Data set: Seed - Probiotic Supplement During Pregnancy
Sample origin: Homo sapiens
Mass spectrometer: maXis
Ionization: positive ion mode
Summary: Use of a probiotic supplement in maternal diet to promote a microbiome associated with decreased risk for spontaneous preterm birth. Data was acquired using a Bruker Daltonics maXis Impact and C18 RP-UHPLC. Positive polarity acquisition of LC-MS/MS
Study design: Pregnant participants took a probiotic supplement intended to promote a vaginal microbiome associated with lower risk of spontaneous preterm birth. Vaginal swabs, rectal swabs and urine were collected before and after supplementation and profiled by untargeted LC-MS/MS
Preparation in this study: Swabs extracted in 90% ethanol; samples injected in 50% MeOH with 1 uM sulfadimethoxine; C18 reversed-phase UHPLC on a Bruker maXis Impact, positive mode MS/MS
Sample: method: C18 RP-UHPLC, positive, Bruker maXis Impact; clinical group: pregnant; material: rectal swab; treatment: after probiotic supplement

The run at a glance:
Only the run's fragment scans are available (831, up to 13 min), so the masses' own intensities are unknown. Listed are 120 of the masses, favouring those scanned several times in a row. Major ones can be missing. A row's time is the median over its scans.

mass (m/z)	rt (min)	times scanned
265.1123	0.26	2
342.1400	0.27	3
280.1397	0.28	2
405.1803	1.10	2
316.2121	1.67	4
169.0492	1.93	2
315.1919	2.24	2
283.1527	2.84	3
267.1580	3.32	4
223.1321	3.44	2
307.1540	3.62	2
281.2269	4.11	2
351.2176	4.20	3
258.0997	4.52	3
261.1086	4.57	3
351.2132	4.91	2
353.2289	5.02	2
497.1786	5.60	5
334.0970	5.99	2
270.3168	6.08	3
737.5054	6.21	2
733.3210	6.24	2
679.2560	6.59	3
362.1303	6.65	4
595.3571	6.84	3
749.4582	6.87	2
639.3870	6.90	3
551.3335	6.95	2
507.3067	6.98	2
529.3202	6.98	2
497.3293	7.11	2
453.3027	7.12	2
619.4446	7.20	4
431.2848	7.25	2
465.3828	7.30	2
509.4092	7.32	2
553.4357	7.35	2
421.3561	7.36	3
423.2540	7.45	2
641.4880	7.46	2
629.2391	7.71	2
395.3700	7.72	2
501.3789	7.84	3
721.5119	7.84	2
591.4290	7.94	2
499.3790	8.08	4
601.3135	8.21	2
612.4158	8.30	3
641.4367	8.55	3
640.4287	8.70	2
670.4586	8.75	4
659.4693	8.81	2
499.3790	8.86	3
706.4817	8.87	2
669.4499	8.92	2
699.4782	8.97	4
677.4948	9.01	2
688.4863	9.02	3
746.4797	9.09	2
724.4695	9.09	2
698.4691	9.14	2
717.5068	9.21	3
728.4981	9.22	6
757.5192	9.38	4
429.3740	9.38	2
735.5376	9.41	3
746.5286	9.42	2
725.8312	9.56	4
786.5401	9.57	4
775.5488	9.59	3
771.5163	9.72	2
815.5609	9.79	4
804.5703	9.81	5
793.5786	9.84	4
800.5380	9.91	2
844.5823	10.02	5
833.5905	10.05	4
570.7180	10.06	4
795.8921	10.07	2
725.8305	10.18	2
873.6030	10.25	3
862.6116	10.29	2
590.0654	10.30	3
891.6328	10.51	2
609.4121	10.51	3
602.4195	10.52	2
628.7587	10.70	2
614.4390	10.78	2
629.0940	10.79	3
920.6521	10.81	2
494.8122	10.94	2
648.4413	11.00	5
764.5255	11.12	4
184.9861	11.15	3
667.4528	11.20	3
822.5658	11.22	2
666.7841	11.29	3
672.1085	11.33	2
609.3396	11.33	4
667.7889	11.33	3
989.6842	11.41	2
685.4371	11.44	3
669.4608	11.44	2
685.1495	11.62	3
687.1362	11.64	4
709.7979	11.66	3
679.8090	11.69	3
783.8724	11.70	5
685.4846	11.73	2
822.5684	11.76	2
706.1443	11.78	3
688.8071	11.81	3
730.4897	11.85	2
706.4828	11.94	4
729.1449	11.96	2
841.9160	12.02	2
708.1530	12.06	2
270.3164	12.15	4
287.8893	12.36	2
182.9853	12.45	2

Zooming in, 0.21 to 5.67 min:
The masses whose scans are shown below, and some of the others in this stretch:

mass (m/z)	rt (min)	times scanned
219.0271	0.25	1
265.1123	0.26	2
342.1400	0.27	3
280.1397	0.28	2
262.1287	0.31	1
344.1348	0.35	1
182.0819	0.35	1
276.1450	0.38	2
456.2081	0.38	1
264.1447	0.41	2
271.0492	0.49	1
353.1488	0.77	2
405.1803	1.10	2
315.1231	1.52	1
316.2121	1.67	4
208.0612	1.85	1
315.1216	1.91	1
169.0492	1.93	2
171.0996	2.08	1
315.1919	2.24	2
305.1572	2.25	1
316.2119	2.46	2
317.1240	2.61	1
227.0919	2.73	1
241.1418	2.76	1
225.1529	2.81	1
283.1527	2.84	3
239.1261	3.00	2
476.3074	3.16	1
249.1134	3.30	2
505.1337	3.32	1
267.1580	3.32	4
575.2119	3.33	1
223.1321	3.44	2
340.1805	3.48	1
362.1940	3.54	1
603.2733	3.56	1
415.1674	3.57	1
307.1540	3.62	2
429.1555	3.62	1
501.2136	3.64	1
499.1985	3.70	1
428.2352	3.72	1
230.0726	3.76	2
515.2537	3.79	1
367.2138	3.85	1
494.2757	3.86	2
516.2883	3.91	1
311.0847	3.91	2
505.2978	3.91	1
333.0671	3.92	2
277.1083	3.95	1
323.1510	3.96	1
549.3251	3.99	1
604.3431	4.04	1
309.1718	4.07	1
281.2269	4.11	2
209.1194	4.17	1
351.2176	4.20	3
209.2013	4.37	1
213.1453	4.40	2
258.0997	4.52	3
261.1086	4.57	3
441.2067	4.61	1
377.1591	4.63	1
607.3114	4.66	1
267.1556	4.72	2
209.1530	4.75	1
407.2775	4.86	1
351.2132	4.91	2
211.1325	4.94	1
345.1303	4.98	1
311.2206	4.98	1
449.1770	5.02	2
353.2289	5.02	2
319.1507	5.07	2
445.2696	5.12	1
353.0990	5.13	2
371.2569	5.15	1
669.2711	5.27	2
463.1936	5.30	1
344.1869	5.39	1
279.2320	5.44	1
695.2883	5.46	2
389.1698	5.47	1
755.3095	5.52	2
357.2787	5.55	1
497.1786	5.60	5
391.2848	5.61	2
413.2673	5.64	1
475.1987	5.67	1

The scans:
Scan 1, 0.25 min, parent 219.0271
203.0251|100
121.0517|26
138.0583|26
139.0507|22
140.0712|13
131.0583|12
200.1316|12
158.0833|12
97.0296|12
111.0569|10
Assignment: Losses from the precursor: H3PO4 to 121.0517. Fragments with one fitting formula: 111.0569 C5H7N2O+. Formula: undetermined. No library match.

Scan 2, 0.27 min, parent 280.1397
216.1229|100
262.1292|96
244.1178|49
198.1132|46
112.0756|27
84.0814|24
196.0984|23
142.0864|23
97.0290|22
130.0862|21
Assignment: Likely formula C11H21NO7 ([M+H]+, ion C11H22NO7+). Class: Carboxylic acids and derivatives.
Peaks:
- 84.0814 C5H10N+
- 97.0290 C5H5O2+
- 112.0756 C6H10NO+
- 130.0862 C6H12NO2+
- 142.0864 C7H12NO2+
- 196.0984 C10H14NO3+
- 198.1132 C10H16NO3+
- 216.1229 C10H18NO4+
- 244.1178 C11H18NO5+
- 262.1292 C11H20NO6+
Candidates for C11H21NO7 [M+H]+, with the chance of each:
- CC(C)C(NCC(=O)C(O)C(O)C(O)CO)C(=O)O (0.22)
- N-(1-Deoxy-1-fructosyl)valine, CC(C)C(NCC1(O)OC(CO)C(O)C1O)C(=O)O (0.20)
- N-(1-deoxy-fructopyranos-1-yl)-valine betaine, CC(C)C(NCC1(O)OCC(O)C(O)C1O)C(=O)O (0.19)
- CC(C)C(NC(C=O)C(O)C(O)C(O)CO)C(=O)O (0.08)
- not listed (0.31)

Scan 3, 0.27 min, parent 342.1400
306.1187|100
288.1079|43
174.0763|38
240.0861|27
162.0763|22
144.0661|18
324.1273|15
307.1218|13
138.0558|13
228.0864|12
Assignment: Likely formula C12H23NO10 ([M+H]+, ion C12H24NO10+).
Peaks:
- 138.0558 C7H8NO2+
- 144.0661 C6H10NO3+
- 162.0763 C6H12NO4+
- 174.0763 C7H12NO4+
- 228.0864 C10H14NO5+
- 240.0861 C11H14NO5+
- 288.1079 C12H18NO7+
- 306.1187 C12H20NO8+
- 324.1273 C12H22NO9+

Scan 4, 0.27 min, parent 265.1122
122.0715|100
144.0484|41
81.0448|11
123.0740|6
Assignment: [M]+, C12H17N4OS, Cc1ncc(C[n+]2csc(CCO)c2C)c(=N)[nH]1, Thiamine [level 2]. Compound class: Organoheterocyclic compounds / Diazines.
Peaks:
- 81.0448 C4H5N2+
- 122.0715 C6H8N3+ (*Cc1cnc(C)[nH]c1=N)
- 144.0484 C6H10NOS+

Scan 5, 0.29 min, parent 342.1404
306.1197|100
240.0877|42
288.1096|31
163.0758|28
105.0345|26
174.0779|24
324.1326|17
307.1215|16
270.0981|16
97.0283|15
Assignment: Likely formula C12H23NO10 ([M+H]+, ion C12H24NO10+).
Peaks:
- 97.0283 C5H5O2+
- 105.0345 C7H5O+
- 163.0758 C10H11O2+
- 174.0779 C7H12NO4+
- 240.0877 C11H14NO5+
- 270.0981 C12H16NO6+
- 288.1096 C12H18NO7+
- 306.1197 C12H20NO8+
- 324.1326 C12H22NO9+
Candidates for C12H23NO10 [M+H]+, with the chance of each:
- O=C(CNC1C(O)OC(CO)C(O)C1O)C(O)C(O)C(O)CO (0.15)
- O=CC(NCC(=O)C(O)C(O)C(O)CO)C(O)C(O)C(O)CO (in silico) (0.04)
- not listed (0.81)

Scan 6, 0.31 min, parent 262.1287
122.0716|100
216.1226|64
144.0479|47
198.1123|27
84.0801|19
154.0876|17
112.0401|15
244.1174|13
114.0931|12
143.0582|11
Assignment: Elutes with scan 2, and together they fit one molecule, C11H21NO7, as [M+H]+ there and [M+H-H2O]+ here. That would make the ion C11H20NO6+.
Peaks:
- 84.0801 C5H10N+
- 112.0401 C5H6NO2+
- 114.0931 C6H12NO+
- 154.0876 C8H12NO2+
- 198.1123 C10H16NO3+
- 216.1226 C10H18NO4+
- 244.1174 C11H18NO5+

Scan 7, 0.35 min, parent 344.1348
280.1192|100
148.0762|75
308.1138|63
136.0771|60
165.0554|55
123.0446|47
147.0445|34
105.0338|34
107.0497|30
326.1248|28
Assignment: Likely N-Fructosyl tyrosine, O=C(O)C(Cc1ccc(O)cc1)NCC1(O)OC(CO)C(O)C1O or a close isomer (C15H21NO8, [M+H]+). Class: Carboxylic acids and derivatives.
Peaks:
- 105.0338 C7H5O+
- 107.0497 C7H7O+
- 123.0446 C7H7O2+
- 136.0771 C8H10NO+
- 147.0445 C9H7O2+
- 148.0762 C9H10NO+
- 165.0554 C9H9O3+
- 280.1192 C14H18NO5+
- 308.1138 C15H18NO6+
- 326.1248 C15H20NO7+
Candidates for C15H21NO8 [M+H]+, with the chance of each:
- N-(1-deoxy-fructopyranos-1-yl)-tyrosine betaine, O=C(O)C(Cc1ccc(O)cc1)NCC1(O)OCC(O)C(O)C1O (0.16)
- N-Fructosyl tyrosine, O=C(O)C(Cc1ccc(O)cc1)NCC1(O)OC(CO)C(O)C1O (0.16)
- O=C(O)C(Cc1ccc(O)cc1)NCC(=O)C(O)C(O)C(O)CO (0.04)
- not listed (0.64)

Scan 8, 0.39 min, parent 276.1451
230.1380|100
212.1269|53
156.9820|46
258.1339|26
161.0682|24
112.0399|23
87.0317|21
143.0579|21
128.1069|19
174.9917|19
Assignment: Ion formula C12H22NO6+; adduct and structure open. Class: Carboxylic acids and derivatives.
Peaks:
- 112.0399 C5H6NO2+
- 128.1069 C7H14NO+
- 212.1269 C11H18NO3+
- 230.1380 C11H20NO4+
- 258.1339 C12H20NO5+
Candidates for C12H23NO7 [M+H-H2O]+, with the chance of each:
- CC(C)CC(NCC(=O)C(O)C(O)C(O)CO)C(=O)O (0.17)
- CC(C)CC(NC(C=O)C(O)C(O)C(O)CO)C(=O)O (0.16)
- not listed (0.67)

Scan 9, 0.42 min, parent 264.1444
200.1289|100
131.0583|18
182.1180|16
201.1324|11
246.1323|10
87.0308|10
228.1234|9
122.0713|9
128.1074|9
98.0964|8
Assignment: Likely formula C11H21NO6 ([M+H]+, ion C11H22NO6+). Class: Carboxylic acids and derivatives.
Peaks:
- 98.0964 C6H12N+
- 128.1074 C7H14NO+
- 182.1180 C10H16NO2+
- 200.1289 C10H18NO3+
- 228.1234 C11H18NO4+
- 246.1323 C11H20NO5+
Candidates for C11H21NO6 [M+H]+, with the chance of each:
- CC(C)CC(NCC(=O)C(O)C(O)CO)C(=O)O (0.19)
- CC(C)CC(NCC1(O)OCC(O)C1O)C(=O)O (in silico) (0.16)
- not listed (0.65)

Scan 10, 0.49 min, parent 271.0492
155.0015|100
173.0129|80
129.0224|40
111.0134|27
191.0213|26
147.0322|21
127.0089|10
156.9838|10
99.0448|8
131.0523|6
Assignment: Formula candidates: C9H11N4O4S+ 0.48. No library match.

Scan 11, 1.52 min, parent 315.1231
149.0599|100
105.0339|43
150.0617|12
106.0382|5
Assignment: Tentatively Diethylene glycol dibenzoate, O=C(OCCOCCOC(=O)c1ccccc1)c1ccccc1 (C18H18O5, [M+H]+).
Peaks:
- 105.0339 C7H5O+
- 149.0599 C9H9O2+
Candidates for C18H18O5 [M+H]+, with the chance of each:
- Diethylene glycol dibenzoate, O=C(OCCOCCOC(=O)c1ccccc1)c1ccccc1 (0.69)
- not listed (0.31)

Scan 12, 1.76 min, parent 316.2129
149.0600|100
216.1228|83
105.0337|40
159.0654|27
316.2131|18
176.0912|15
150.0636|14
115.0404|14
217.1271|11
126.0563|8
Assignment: [M+H]+ of C16H29NO5; a weak lead is COC(=O)CCC(=O)OCCN1C(C)(C)CC(O)CC1(C)C or something close to it.
Peaks:
- 105.0337 C7H5O+
- 115.0404 C5H7O3+
- 126.0563 C6H8NO2+
- 149.0600 C9H9O2+
- 159.0654 C7H11O4+
- 176.0912 C7H14NO4+
- 216.1228 C10H18NO4+
- 316.2131 C16H30NO5+ precursor
Candidates for C16H29NO5 [M+H]+, with the chance of each:
- COC(=O)CCC(=O)OCCN1C(C)(C)CC(O)CC1(C)C (0.41)
- C=C(CC(=O)OC)OOCCN1C(C)(C)CC(O)CC1(C)C (0.07)
- COC(=O)CCC(=O)OCCN1C(C)(C)CCC(O)C1(C)C (0.05)
- not listed (0.47)

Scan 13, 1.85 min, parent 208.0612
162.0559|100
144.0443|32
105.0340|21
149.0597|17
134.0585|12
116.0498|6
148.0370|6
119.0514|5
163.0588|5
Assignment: Likely formula C10H9NO4 ([M+H]+, ion C10H10NO4+). Class: Indoles and derivatives. A better scan would help confirm this.
Peaks:
- 105.0340 C7H5O+
- 116.0498 C8H6N+
- 144.0443 C9H6NO+
- 149.0597 C9H9O2+
- 162.0559 C9H8NO2+
Candidates for C10H9NO4 [M+H]+, with the chance of each:
- 2-(7-hydroxy-2-oxo-1,3-dihydroindol-3-yl)acetic acid, O=C(O)CC1C(=O)Nc2c(O)cccc21 (0.12)
- 2-(6-hydroxy-2-oxo-1,3-dihydroindol-3-yl)acetic acid, O=C(O)CC1C(=O)Nc2cc(O)ccc21 (0.04)
- 2-(5-hydroxy-2-oxo-1,3-dihydroindol-3-yl)acetic acid, O=C(O)CC1C(=O)Nc2ccc(O)cc21 (in silico) (0.03)
- not listed (0.81)

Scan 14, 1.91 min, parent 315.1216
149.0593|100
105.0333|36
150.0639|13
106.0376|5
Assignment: [M+H]+ of C18H18O5, probably Diethylene glycol dibenzoate, O=C(OCCOCCOC(=O)c1ccccc1)c1ccccc1. A better scan would help confirm this.
Peaks:
- 105.0333 C7H5O+ benzoyl
- 149.0593 C9H9O2+ (*CCOC(=O)c1ccccc1)
Candidates for C18H18O5 [M+H]+, with the chance of each:
- Diethylene glycol dibenzoate, O=C(OCCOCCOC(=O)c1ccccc1)c1ccccc1 (0.74)
- not listed (0.26)

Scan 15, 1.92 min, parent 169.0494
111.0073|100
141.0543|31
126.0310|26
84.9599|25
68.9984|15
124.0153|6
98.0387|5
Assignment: Tentatively 2,6-Dimethoxyquinone, COC1=CC(=O)C=C(OC)C1=O (C8H8O4, [M+H]+). Class: Organooxygen compounds.
Peaks:
- 68.9984 C3HO2+
- 111.0073 C5H3O3+
- 141.0543 C7H9O3+
Candidates for C8H8O4 [M+H]+, with the chance of each:
- 2,6-Dimethoxyquinone, COC1=CC(=O)C=C(OC)C1=O (0.60)
- 2,5-Dimethoxy-1,4-benzoquinone, COC1=CC(=O)C(OC)=CC1=O (0.14)
- 4,5-dimethoxycyclohexa-3,5-diene-1,2-dione, COC1=CC(=O)C(=O)C=C1OC (0.05)
- 3,5-dimethoxycyclohexa-3,5-diene-1,2-dione, COC1=CC(=O)C(=O)C(OC)=C1 (0.04)
- not listed (0.17)

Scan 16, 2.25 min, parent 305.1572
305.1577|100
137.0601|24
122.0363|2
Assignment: [M+Na]+ of C12H26O7, probably Hexaethylene glycol, OCCOCCOCCOCCOCCOCCO. Another ion of the same compound would help confirm this.
Peaks:
- 137.0601 C8H9O2+
- 305.1577 C12H26NaO7+ precursor

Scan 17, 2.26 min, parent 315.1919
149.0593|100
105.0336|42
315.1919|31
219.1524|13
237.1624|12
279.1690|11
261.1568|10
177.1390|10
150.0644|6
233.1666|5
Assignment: Likely formula C15H26N2O5 ([M+H]+, ion C15H27N2O5+). A better scan would help confirm this.
Peaks:
- 105.0336 C7H5O+
- 149.0593 C9H9O2+
- 177.1390 C11H17N2+
- 219.1524 C13H19N2O+
- 233.1666 C14H21N2O+
- 237.1624 C13H21N2O2+
- 279.1690 C15H23N2O3+
- 315.1919 C15H27N2O5+ precursor

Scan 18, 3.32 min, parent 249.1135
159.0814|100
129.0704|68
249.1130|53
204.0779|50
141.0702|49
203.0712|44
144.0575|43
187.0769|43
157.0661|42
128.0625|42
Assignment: Ion formula C14H17O4+; adduct and structure open.
Peaks:
- 129.0704 C10H9+
- 141.0702 C11H9+
- 157.0661 C11H9O+
- 159.0814 C11H11O+
- 187.0769 C12H11O2+
- 203.0712 C12H11O3+
- 249.1130 C14H17O4+ precursor

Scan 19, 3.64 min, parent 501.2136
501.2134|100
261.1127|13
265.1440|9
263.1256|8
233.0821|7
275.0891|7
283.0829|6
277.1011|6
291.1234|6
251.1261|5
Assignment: [M+Na]+ of C25H34O9; a weak lead is OCC1OC(OC(CCc2ccc(O)cc2)CC(O)CCc2ccc(O)cc2)C(O)C(O)C1O or something close to it. Another ion of the same compound would help confirm this.
Peaks:
- 233.0821 C13H13O4+

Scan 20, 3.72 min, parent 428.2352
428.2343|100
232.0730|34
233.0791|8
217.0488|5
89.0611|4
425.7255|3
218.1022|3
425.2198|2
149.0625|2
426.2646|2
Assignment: Fragments with one fitting formula: 89.0611 C4H9O2+. Formula: undetermined. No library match.

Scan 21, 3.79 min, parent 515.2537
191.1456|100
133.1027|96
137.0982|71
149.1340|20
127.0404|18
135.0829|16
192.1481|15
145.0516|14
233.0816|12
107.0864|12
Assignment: Likely formula C25H38O11 ([M+H]+, ion C25H39O11+).
Peaks:
- 107.0864 C8H11+
- 127.0404 C6H7O3+
- 133.1027 C10H13+
- 137.0982 C9H13O+
- 145.0516 C6H9O4+
- 149.1340 C11H17+
- 191.1456 C13H19O+
- 233.0816 C13H13O4+
Candidates for C25H38O11 [M+H]+, with the chance of each:
- CC1=CC(=O)CC(C)(C)C1C=CC(C)OC1OC(CO)C(O)C(OC(=O)CC(C)(O)CC(=O)O)C1O (in silico) (0.12)
- CC1=CC(=O)CC(C)(C)C1C=CC(C)OC1OC(COC(=O)CC(C)(O)CC(=O)O)C(O)C(O)C1O (in silico) (0.04)
- not listed (0.84)

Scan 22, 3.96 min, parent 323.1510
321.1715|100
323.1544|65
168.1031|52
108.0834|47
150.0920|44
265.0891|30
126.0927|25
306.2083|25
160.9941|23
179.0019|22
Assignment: Formula: undetermined. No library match.

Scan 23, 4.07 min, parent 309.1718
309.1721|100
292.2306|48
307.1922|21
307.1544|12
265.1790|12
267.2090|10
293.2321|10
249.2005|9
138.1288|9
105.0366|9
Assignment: Fragments with one fitting formula: 138.1288 C9H16N+. Formula: undetermined. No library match.

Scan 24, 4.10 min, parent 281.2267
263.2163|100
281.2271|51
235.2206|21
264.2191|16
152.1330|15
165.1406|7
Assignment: Losses from the precursor: H2O to 263.2163, CH2O2 to 235.2206. Fragments with one fitting formula: 165.1406 C10H17N2+. Formula: undetermined. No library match.

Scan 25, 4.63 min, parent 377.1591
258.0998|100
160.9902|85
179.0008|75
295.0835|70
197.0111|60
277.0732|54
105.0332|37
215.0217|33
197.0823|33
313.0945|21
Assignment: Likely metal adduct ion.

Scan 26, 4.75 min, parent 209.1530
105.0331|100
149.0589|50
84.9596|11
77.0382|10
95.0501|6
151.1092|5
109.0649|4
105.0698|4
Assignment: Ion formula C13H21O2+; adduct and structure open. A better scan would help confirm this.
Peaks:
- 77.0382 C6H5+
- 95.0501 C6H7O+
- 105.0331 C7H5O+
- 105.0698 C8H9+
- 109.0649 C7H9O+

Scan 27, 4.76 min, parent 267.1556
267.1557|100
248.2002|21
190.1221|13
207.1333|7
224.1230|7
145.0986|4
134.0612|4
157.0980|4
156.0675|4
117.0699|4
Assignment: Losses from the precursor: C2H4O2 to 207.1333. Formula: undetermined. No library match.

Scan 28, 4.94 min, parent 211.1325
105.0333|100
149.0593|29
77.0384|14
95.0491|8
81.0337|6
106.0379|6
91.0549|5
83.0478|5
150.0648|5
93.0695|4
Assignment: Likely formula C12H18O3 ([M+H]+, ion C12H19O3+).
Peaks:
- 77.0384 C6H5+
- 81.0337 C5H5O+
- 83.0478 C5H7O+
- 91.0549 C7H7+
- 93.0695 C7H9+
- 95.0491 C6H7O+
- 105.0333 C7H5O+
- 149.0593 C9H9O2+

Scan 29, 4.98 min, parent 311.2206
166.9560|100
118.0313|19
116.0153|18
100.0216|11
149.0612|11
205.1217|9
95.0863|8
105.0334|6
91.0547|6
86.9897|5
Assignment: Fragments with one fitting formula: 95.0863 C7H11+. Formula: undetermined. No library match.

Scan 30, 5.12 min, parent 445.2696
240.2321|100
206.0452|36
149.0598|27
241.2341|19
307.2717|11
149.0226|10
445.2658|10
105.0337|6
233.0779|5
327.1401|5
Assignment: [M+Na]+ of C20H42N2O5S; a weak lead is CCCCCCCCCCCC(=O)NCCC[N+](C)(C)CC(O)CS(=O)(=O)[O-] or something close to it.
Peaks:
- 105.0337 C7H5O+
- 149.0598 C9H9O2+
- 240.2321 C15H30NO+

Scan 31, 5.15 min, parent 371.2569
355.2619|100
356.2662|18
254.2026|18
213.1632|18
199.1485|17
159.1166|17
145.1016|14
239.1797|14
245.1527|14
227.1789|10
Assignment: Ion formula C24H35O3+; adduct and structure open. Class: Steroids and steroid derivatives.
Peaks:
- 145.1016 C11H13+
- 159.1166 C12H15+
- 199.1485 C15H19+
- 213.1632 C16H21+
- 227.1789 C17H23+
- 239.1797 C18H23+
- 245.1527 C16H21O2+

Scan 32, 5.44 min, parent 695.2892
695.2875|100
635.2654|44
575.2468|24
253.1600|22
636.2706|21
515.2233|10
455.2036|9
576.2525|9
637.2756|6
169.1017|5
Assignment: Tentative composition C32H48NaO15+.
Peaks:
- 169.1017 C13H13+
- 455.2036 C24H32NaO7+
- 515.2233 C26H36NaO9+
- 635.2654 C30H44NaO13+
- 695.2875 C32H48NaO15+ precursor

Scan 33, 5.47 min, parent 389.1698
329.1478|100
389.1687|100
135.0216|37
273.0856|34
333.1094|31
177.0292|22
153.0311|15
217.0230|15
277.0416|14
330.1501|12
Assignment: Likely formula C16H31O7P ([M+Na]+, ion C16H31NaO7P+).
Peaks:
- 177.0292 C4H11NaO4P+
- 217.0230 C6H11NaO5P+
- 273.0856 C10H19NaO5P+
- 329.1478 C14H27NaO5P+
- 333.1094 C12H23NaO7P+
- 389.1687 C16H31NaO7P+ precursor

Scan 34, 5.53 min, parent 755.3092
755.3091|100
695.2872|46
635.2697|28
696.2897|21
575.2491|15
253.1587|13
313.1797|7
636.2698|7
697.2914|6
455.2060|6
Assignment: Losses from the precursor: C2H4O2 to 695.2872, C6H12O6 to 575.2491. Formula candidates: C31H51N2O19+ 0.08. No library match. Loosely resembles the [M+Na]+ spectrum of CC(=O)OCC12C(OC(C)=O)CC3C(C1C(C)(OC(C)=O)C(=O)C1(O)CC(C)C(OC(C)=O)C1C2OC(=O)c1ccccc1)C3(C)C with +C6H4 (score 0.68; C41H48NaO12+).

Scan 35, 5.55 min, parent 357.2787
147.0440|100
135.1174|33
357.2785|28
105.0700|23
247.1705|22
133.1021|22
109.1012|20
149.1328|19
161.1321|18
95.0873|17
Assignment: Ion formula C24H37O2+; adduct and structure open.
Peaks:
- 95.0873 C7H11+
- 105.0700 C8H9+
- 109.1012 C8H13+
- 133.1021 C10H13+
- 135.1174 C10H15+
- 147.0440 C9H7O2+
- 149.1328 C11H17+
- 161.1321 C12H17+
- 247.1705 C16H23O2+
- 357.2785 C24H37O2+ precursor

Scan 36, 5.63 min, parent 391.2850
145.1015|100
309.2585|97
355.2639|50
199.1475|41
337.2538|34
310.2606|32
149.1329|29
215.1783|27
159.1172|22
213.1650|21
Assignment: Level 2: 12-Ketolithocholic acid | C24H38O4 | [M+H]+ | C1CC2CC(O)CCC2(C)C2CC(=O)C3(C)C(C(C)CCC(=O)O)CCC3C12 Regioisomers cannot be ruled out by MS2. Class: Lipids and lipid-like molecules > Steroids and steroid derivatives.
Peaks:
- 145.1015 C11H13+
- 149.1329 C11H17+
- 159.1172 C12H15+
- 199.1475 C15H19+
- 213.1650 C16H21+
- 215.1783 C16H23+
- 309.2585 C23H33+
- 337.2538 C24H33O+
- 355.2639 C24H35O2+

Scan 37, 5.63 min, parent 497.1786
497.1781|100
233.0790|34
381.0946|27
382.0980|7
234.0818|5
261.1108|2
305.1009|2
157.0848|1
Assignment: Likely formula C25H30O9 ([M+Na]+, ion C25H30NaO9+). Class: Benzene and substituted derivatives.
Peaks:
- 381.0946 C19H18NaO7+
- 497.1781 C25H30NaO9+ precursor

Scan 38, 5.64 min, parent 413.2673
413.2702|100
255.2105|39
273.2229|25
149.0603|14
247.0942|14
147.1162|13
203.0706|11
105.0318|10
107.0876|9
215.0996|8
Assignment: Elutes with scan 36, and together they fit one molecule, C24H38O4, as [M+H]+ there and [M+Na]+ here. Tentatively 12-Ketolithocholic acid, CC(CCC(=O)O)C1CCC2C3CCC4CC(O)CCC4(C)C3CC(=O)C12C (C24H38O4, [M+Na]+). Class: Steroids and steroid derivatives. Another ion of the same compound would help confirm this.
Peaks:
- 105.0318 C5H6NaO+
- 107.0876 C8H11+
- 149.0603 C9H9O2+
- 247.0942 C12H16NaO4+
- 273.2229 C19H29O+

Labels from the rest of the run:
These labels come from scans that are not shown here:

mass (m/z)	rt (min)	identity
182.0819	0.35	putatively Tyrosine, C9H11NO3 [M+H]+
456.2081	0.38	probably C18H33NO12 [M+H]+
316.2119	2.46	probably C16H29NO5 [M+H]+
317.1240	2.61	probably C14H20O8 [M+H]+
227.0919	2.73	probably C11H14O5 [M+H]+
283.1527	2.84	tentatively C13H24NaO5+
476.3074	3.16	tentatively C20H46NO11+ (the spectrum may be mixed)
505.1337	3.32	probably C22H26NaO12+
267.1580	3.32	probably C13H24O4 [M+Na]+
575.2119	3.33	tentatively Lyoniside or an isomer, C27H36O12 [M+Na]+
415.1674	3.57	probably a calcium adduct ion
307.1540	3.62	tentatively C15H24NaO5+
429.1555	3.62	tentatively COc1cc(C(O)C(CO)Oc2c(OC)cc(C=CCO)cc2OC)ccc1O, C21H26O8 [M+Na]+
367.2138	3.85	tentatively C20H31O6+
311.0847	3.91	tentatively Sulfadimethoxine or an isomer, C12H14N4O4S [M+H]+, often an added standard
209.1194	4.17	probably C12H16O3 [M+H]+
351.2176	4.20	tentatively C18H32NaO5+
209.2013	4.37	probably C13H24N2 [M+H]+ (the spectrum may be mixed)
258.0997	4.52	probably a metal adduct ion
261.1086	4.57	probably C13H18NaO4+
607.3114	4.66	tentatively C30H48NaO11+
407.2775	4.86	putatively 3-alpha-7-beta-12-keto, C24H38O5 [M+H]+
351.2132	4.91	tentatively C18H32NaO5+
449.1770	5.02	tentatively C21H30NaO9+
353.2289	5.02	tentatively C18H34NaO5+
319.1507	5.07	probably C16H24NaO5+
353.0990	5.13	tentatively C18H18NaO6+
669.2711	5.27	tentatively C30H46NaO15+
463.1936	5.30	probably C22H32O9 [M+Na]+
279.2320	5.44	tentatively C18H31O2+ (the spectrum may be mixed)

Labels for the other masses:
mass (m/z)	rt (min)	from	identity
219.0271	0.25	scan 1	unassigned
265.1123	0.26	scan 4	putatively Thiamine, C12H17N4OS [M]+
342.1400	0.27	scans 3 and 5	probably C12H23NO10 [M+H]+
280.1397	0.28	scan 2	probably C11H21NO7 [M+H]+
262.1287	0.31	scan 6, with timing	probably [M+H-H2O]+ of the molecule that gives 280.1397 (C11H21NO7)
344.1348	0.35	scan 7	likely N-Fructosyl tyrosine or an isomer, C15H21NO8 [M+H]+
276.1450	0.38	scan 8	C12H22NO6+
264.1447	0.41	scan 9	probably C11H21NO6 [M+H]+
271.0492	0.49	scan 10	unassigned
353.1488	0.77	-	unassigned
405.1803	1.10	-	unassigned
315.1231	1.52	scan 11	tentatively Diethylene glycol dibenzoate, C18H18O5 [M+H]+, usually a lab contaminant
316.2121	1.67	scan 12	tentatively COC(=O)CCC(=O)OCCN1C(C)(C)CC(O)CC1(C)C or an isomer, C16H29NO5 [M+H]+, usually a lab contaminant
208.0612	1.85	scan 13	probably C10H9NO4 [M+H]+
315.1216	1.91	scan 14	likely Diethylene glycol dibenzoate, C18H18O5 [M+H]+, usually a lab contaminant
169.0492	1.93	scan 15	tentatively 2,6-Dimethoxyquinone, C8H8O4 [M+H]+
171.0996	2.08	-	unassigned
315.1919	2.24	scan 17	probably C15H26N2O5 [M+H]+
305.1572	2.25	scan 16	likely Hexaethylene glycol, C12H26O7 [M+Na]+, usually a lab contaminant
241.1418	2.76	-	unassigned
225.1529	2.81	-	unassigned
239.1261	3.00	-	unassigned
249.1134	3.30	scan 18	C14H17O4+
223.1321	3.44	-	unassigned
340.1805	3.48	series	likely an ethoxylated polymer, one of a series with steps of C2H4O
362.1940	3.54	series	likely an ethoxylated polymer, one of a series with steps of C2H4O
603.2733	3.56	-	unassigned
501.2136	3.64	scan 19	tentatively OCC1OC(OC(CCc2ccc(O)cc2)CC(O)CCc2ccc(O)cc2)C(O)C(O)C1O or an isomer, C25H34O9 [M+Na]+
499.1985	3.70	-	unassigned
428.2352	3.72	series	likely an ethoxylated polymer, one of a series with steps of C2H4O
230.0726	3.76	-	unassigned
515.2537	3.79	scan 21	probably C25H38O11 [M+H]+
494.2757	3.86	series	likely an ethoxylated polymer, one of a series with steps of C2H4O
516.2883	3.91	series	likely an ethoxylated polymer, one of a series with steps of C2H4O
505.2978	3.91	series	likely an ethoxylated polymer, one of a series with steps of C2H4O
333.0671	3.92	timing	probably [M+Na]+ of the molecule that gives 311.0847 (tentatively Sulfadimethoxine or an isomer), often an added standard
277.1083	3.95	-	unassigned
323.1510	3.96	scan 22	unassigned
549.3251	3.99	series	likely an ethoxylated polymer, one of a series with steps of C2H4O
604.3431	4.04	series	likely an ethoxylated polymer, one of a series with steps of C2H4O
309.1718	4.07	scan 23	unassigned
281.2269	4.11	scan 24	unassigned
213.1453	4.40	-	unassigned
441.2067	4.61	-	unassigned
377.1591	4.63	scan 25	probably a metal adduct ion
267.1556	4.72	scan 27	unassigned
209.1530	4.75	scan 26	probably C13H21O2+
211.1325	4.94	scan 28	probably C12H18O3 [M+H]+
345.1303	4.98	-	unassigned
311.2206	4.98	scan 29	unassigned
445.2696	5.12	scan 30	tentatively CCCCCCCCCCCC(=O)NCCC[N+](C)(C)CC(O)CS(=O)(=O)[O-] or an isomer, C20H42N2O5S [M+Na]+, usually a lab contaminant
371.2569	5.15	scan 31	C24H35O3+
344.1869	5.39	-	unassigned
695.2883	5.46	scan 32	tentatively C32H48NaO15+
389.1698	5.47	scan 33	probably C16H31O7P [M+Na]+
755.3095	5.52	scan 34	unassigned
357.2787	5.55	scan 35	C24H37O2+
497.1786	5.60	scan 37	probably C25H30O9 [M+Na]+
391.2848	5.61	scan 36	putatively 12-Ketolithocholic acid, C24H38O4 [M+H]+
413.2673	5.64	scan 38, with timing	probably [M+Na]+ of the molecule that gives 391.2848 (putatively 12-Ketolithocholic acid)
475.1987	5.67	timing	probably [M+H]+ of the molecule that gives 497.1786 (C25H30O9)

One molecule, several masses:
- At 0.28 min, 2 masses probably come from one molecule, C11H21NO7: 280.1397 [M+H]+ and 262.1287 [M+H-H2O]+.
- At 3.91 min, 2 masses probably come from one molecule, tentatively Sulfadimethoxine or an isomer (C12H14N4O4S), often an added standard: 311.0847 [M+H]+ and 333.0671 [M+Na]+.
- At 5.60 min, 2 masses probably come from one molecule, C25H30O9: 497.1786 [M+Na]+ and 475.1987 [M+H]+.
- At 5.61 min, 2 masses probably come from one molecule, putatively 12-Ketolithocholic acid (C24H38O4): 391.2848 [M+H]+ and 413.2673 [M+Na]+.